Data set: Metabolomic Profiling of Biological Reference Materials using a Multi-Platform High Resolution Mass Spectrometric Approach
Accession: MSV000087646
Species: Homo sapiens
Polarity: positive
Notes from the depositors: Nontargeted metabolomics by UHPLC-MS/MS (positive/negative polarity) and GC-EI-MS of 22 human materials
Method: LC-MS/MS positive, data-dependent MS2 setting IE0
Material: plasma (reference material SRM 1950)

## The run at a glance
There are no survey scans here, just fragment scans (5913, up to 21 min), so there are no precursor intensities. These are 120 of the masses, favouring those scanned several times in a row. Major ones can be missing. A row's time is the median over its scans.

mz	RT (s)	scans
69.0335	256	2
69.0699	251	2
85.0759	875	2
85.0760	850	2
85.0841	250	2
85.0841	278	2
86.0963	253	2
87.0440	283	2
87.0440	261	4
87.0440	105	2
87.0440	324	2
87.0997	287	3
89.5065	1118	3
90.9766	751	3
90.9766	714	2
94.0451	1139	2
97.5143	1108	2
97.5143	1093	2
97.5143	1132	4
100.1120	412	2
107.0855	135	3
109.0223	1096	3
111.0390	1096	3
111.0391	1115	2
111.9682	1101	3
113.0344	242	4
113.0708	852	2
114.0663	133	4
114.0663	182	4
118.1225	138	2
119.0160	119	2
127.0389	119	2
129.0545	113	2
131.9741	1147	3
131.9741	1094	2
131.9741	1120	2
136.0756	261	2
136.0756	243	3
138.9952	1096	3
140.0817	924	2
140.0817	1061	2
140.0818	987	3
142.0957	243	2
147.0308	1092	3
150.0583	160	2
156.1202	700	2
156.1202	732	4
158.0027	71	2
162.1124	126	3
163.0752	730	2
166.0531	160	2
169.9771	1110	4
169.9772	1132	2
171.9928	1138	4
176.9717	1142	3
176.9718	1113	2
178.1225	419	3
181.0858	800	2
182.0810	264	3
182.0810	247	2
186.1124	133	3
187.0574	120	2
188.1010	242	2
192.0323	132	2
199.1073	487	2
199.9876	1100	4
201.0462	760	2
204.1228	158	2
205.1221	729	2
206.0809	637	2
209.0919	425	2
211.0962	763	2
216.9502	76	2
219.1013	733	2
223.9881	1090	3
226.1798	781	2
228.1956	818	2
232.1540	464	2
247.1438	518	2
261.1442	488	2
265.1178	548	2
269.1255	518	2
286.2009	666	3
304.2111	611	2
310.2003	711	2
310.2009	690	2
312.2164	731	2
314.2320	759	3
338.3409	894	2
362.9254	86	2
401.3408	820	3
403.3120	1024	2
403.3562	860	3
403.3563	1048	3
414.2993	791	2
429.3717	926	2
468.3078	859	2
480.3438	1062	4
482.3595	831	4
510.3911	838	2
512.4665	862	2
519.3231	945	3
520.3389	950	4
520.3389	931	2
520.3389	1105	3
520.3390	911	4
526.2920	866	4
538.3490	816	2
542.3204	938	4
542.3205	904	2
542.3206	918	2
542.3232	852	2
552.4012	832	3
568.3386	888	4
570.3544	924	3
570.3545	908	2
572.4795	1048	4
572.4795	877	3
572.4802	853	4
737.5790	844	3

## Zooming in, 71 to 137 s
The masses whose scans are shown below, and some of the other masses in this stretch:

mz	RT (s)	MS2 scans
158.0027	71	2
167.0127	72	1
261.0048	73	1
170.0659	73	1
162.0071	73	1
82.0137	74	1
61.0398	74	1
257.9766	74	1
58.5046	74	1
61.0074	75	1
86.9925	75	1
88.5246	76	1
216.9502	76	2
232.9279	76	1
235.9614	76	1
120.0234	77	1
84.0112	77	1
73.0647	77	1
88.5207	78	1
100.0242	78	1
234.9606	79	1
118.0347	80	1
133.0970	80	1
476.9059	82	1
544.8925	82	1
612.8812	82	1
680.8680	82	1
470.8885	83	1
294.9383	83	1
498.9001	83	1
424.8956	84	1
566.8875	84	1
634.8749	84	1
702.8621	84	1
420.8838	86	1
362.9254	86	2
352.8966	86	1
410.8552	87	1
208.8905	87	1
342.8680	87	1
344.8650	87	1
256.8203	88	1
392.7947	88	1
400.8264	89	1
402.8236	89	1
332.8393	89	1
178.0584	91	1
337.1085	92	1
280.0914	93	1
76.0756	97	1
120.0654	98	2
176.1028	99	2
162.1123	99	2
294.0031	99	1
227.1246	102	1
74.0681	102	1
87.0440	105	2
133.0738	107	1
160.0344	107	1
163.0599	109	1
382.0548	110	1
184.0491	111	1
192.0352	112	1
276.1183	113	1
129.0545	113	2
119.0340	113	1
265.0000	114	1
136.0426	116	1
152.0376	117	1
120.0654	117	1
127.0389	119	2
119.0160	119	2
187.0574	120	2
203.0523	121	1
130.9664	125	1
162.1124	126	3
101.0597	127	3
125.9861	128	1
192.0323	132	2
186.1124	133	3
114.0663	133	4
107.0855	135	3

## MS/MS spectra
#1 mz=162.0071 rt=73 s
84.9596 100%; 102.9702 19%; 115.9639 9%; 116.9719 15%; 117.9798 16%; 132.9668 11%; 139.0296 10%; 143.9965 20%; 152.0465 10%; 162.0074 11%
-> Likely inorganic or metal-containing ion.

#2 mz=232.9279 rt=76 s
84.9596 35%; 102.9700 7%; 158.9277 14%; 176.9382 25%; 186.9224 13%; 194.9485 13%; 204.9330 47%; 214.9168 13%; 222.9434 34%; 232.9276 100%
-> Likely inorganic or metal-containing ion.

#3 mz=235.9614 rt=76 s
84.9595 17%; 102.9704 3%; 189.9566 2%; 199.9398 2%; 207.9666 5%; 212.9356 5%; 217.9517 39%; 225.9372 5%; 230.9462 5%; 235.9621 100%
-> Likely inorganic or metal-containing ion.

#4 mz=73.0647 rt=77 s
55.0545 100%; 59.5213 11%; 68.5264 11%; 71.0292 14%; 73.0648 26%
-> Ion C4H9O+, likely [M+H]+ of C4H8O; structure open. Likely class: Organooxygen compounds.
Chance of each structure for C4H8O [M+H]+:
- Butanone, CCC(C)=O 0.28
- 2-methylpropanal, CC(C)C=O 0.11
- something else 0.61
Peak assignments:
- 55.0545 C4H7+ (H2O lost)
- 73.0648 C4H9O+ precursor

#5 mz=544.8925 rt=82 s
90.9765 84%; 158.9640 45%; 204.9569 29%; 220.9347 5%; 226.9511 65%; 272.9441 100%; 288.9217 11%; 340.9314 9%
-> Likely inorganic or metal-containing ion.

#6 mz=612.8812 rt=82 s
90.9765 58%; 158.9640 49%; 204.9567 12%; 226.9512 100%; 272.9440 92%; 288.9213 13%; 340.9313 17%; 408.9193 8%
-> Likely inorganic or metal-containing ion.

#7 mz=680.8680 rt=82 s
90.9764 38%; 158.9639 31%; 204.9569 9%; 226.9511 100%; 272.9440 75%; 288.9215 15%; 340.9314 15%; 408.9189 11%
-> Likely inorganic or metal-containing ion.

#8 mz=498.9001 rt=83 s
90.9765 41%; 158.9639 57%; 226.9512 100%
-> Likely salt cluster ion.

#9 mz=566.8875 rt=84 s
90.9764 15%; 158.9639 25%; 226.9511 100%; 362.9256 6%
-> Likely salt cluster ion.

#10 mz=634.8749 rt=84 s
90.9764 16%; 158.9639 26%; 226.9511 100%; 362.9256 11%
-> Likely salt cluster ion.

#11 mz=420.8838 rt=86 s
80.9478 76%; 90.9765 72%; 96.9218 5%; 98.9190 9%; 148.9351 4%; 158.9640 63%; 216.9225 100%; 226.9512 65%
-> Likely inorganic or metal-containing ion.

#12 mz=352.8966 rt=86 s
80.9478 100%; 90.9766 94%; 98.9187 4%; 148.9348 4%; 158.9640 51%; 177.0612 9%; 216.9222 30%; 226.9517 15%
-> Likely inorganic or metal-containing ion.

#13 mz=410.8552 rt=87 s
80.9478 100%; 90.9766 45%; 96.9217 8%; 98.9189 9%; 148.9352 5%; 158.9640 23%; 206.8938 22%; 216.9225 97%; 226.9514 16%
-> Likely inorganic or metal-containing ion.

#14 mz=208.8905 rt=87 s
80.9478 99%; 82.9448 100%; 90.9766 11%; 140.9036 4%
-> Likely inorganic or metal-containing ion.

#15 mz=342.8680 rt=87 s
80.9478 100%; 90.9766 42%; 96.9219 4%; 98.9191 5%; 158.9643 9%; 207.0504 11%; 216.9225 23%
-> Likely inorganic or metal-containing ion.

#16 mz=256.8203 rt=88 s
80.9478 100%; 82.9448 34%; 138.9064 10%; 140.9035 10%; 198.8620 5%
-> Likely inorganic or metal-containing ion.

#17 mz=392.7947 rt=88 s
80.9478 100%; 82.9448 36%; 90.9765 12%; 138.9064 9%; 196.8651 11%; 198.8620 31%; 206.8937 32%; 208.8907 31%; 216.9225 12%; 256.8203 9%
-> Likely inorganic or metal-containing ion.

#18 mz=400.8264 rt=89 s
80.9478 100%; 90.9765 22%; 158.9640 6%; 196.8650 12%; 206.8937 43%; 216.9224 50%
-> Likely inorganic or metal-containing ion.

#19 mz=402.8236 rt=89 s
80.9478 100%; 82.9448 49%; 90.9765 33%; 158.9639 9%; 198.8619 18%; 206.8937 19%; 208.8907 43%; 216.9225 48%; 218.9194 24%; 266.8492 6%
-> Likely inorganic or metal-containing ion.

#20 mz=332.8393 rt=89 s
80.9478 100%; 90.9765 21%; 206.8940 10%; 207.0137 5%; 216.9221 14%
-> Likely inorganic or metal-containing ion.

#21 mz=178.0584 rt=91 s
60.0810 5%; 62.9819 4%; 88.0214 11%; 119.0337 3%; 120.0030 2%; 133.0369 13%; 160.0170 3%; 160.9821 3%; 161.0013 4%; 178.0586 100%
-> [M+Na]+ of C6H9N3O2: histidine, NC(Cc1c[nH]cn1)C(=O)O, or an isomer much like it.

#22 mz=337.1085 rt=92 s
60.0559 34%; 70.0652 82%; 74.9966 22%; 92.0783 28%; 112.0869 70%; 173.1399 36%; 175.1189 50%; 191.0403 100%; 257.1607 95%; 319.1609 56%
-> Fragments with one fitting formula: 112.0869 C5H10N3+, 70.0652 C4H8N+. Often a marker: 70.0652 (proline immonium); isomers are possible. No formula scored well. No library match.

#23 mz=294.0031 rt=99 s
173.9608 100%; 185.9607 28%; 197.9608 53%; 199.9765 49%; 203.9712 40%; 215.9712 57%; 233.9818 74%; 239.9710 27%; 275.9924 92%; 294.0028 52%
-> Likely inorganic or metal-containing ion.

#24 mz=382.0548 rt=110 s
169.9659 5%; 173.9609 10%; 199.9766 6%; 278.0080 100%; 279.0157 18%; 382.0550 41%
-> Ranked ion formulas (unconfirmed): C11H16N3O10S+, score 0.34. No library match.

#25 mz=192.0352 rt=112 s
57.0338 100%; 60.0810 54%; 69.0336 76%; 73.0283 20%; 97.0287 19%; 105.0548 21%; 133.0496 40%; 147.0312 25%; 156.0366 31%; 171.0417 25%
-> No formula scored well. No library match.

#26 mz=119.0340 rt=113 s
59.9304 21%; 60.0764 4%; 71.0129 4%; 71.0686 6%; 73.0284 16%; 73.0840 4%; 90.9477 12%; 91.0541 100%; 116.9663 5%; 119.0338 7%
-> Ion C4H7O4+, likely [M+H]+ of C4H6O4; structure open.

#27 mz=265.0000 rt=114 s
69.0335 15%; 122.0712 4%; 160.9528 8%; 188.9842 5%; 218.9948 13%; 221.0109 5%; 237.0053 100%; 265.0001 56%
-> Probably not a sample metabolite as such: iron adduct ion, FeC7H13O7+.

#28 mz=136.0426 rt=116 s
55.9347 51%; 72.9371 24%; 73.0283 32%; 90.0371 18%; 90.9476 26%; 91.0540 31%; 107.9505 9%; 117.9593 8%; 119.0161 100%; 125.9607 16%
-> Tentatively Methylcysteine, CSCC(N)C(=O)O or a related isomer (C4H9NO2S, [M+H]+).
Chance of each structure for C4H9NO2S [M+H]+:
- Methylcysteine, CSCC(N)C(=O)O 0.34
- something else 0.66
Peak assignments:
- 73.0283 C3H5O2+ (CH5NS lost)
- 90.0371 C3H8NS+ (CH2O2 lost)
- 119.0161 C4H7O2S+ (NH3 lost)

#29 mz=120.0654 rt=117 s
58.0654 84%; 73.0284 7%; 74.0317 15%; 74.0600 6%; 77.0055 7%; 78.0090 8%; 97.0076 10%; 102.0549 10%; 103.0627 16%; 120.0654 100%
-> Ion C4H10NO3+, likely [M+H]+ of C4H9NO3; structure open. Likely class: Carboxylic acids and derivatives. A better scan would help confirm this.
Chance of each structure for C4H9NO3 [M+H]+:
- threonine, CC(O)C(N)C(=O)O 0.14
- something else 0.86
Peak assignments:
- 58.0654 C3H8N+ (CH2O3 lost)
- 73.0284 C3H5O2+ (CH5NO lost)
- 74.0600 C3H8NO+ (CH2O2 lost)
- 102.0549 C4H8NO2+ (H2O lost)
- 120.0654 C4H10NO3+ precursor

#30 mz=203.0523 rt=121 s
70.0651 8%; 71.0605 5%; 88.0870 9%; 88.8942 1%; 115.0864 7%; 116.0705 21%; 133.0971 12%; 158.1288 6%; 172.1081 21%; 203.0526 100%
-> Fragments with one fitting formula: 71.0605 C3H7N2+. No formula scored well. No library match.

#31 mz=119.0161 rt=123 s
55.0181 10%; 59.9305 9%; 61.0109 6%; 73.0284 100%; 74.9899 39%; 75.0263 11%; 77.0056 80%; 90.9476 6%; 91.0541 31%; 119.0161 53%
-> Comes out with scan 28, and the two masses fit one molecule, C4H9NO2S, as [M+H]+ there and [M+H-NH3]+ here. Going by this scan only: Mass differences fit C2H2O to 77.0056, CO2 to 75.0263. Ranked ion formulas (unconfirmed): C4H7O2S+, score 0.85. Under C4H7O2S+: assigned product ions: 77.0056 C2H5OS+, 75.0263 C3H7S+, 74.9899 C2H3OS+, 73.0284 C3H5O2+, 61.0109 C2H5S+, 55.0181 C3H3O+. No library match.

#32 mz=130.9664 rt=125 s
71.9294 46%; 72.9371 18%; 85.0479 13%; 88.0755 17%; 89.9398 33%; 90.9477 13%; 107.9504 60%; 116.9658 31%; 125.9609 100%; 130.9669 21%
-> Likely inorganic or metal-containing ion.

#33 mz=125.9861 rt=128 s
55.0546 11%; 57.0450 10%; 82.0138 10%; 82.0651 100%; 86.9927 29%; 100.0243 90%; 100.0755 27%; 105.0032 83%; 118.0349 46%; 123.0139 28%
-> Probably not a sample metabolite as such: magnesium adduct ion, MgC3H4NOS+.

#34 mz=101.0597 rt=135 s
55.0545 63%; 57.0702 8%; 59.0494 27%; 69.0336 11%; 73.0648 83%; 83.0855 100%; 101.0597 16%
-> Ion C5H9O2+, likely [M+H]+ of C5H8O2; structure open.
Chance of each structure for C5H8O2 [M+H]+:
- Methyl methacrylate, C=C(C)C(=O)OC 0.26
- Tiglic acid, CC=C(C)C(=O)O 0.05
- something else 0.69
Peak assignments:
- 55.0545 C4H7+ (CH2O2 lost)
- 57.0702 C4H9+ (CO2 lost)
- 59.0494 C3H7O+ (C2H2O lost)
- 69.0336 C4H5O+ (CH4O lost)
- 73.0648 C4H9O+ (CO lost)
- 101.0597 C5H9O2+ precursor

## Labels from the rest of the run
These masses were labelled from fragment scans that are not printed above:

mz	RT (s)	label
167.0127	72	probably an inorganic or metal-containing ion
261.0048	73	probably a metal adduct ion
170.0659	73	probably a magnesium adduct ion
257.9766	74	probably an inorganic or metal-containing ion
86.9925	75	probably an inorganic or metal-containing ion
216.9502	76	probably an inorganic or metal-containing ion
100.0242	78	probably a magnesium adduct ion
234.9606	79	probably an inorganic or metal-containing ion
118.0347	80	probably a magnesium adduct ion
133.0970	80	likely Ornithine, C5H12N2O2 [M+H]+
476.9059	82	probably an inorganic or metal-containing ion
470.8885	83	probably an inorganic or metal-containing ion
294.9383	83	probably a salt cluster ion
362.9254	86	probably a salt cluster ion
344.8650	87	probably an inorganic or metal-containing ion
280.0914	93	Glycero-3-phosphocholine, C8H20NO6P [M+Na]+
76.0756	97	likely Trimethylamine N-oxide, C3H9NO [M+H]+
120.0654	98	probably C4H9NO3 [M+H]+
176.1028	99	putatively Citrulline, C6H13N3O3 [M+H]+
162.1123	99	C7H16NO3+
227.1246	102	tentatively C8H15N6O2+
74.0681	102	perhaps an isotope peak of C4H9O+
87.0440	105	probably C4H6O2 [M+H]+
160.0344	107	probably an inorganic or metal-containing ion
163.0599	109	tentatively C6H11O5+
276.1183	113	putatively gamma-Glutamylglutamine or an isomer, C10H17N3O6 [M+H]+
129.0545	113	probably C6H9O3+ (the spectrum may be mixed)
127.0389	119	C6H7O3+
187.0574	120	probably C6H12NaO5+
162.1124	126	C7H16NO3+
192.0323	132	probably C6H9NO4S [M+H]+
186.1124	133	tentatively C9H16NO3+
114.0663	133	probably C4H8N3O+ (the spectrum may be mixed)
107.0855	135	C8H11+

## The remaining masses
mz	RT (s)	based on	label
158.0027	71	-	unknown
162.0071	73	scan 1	probably an inorganic or metal-containing ion
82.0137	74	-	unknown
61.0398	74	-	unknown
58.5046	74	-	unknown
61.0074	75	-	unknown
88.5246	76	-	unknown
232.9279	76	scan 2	probably an inorganic or metal-containing ion
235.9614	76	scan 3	probably an inorganic or metal-containing ion
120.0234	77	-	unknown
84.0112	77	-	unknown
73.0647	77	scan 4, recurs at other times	probably C4H8O [M+H]+ (perhaps background, or a peak's tail)
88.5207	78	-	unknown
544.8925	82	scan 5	probably an inorganic or metal-containing ion
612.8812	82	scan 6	probably an inorganic or metal-containing ion
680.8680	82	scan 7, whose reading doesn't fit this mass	unknown
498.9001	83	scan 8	probably a salt cluster ion
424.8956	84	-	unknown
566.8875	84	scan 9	probably a salt cluster ion
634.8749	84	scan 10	probably a salt cluster ion
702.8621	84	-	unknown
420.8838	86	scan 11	probably an inorganic or metal-containing ion
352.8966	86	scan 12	probably an inorganic or metal-containing ion
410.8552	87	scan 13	probably an inorganic or metal-containing ion
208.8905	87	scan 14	probably an inorganic or metal-containing ion
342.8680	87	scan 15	probably an inorganic or metal-containing ion
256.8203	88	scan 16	probably an inorganic or metal-containing ion
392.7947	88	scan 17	probably an inorganic or metal-containing ion
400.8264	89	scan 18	probably an inorganic or metal-containing ion
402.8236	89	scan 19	probably an inorganic or metal-containing ion
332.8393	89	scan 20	probably an inorganic or metal-containing ion
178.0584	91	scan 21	likely histidine or an isomer, C6H9N3O2 [M+Na]+
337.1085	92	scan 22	unknown
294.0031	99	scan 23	probably an inorganic or metal-containing ion
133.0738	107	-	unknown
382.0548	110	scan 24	unknown
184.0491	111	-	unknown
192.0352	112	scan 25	unknown
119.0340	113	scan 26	probably C4H6O4 [M+H]+
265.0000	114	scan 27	probably an iron adduct ion
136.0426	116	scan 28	tentatively Methylcysteine or an isomer, C4H9NO2S [M+H]+
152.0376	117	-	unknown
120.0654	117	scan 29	probably C4H9NO3 [M+H]+
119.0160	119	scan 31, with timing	probably [M+H-NH3]+ of the molecule that gives 136.0426 (tentatively Methylcysteine or an isomer)
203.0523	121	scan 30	unknown
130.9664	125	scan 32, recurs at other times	probably an inorganic or metal-containing ion (perhaps background, or a peak's tail)
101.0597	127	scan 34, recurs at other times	probably C5H8O2 [M+H]+ (perhaps background, or a peak's tail)
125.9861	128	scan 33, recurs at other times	probably a magnesium adduct ion (perhaps background, or a peak's tail)

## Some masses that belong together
- At 116 s, 2 masses probably come from one molecule, tentatively Methylcysteine or an isomer (C4H9NO2S): 136.0426 [M+H]+ and 119.0160 [M+H-NH3]+.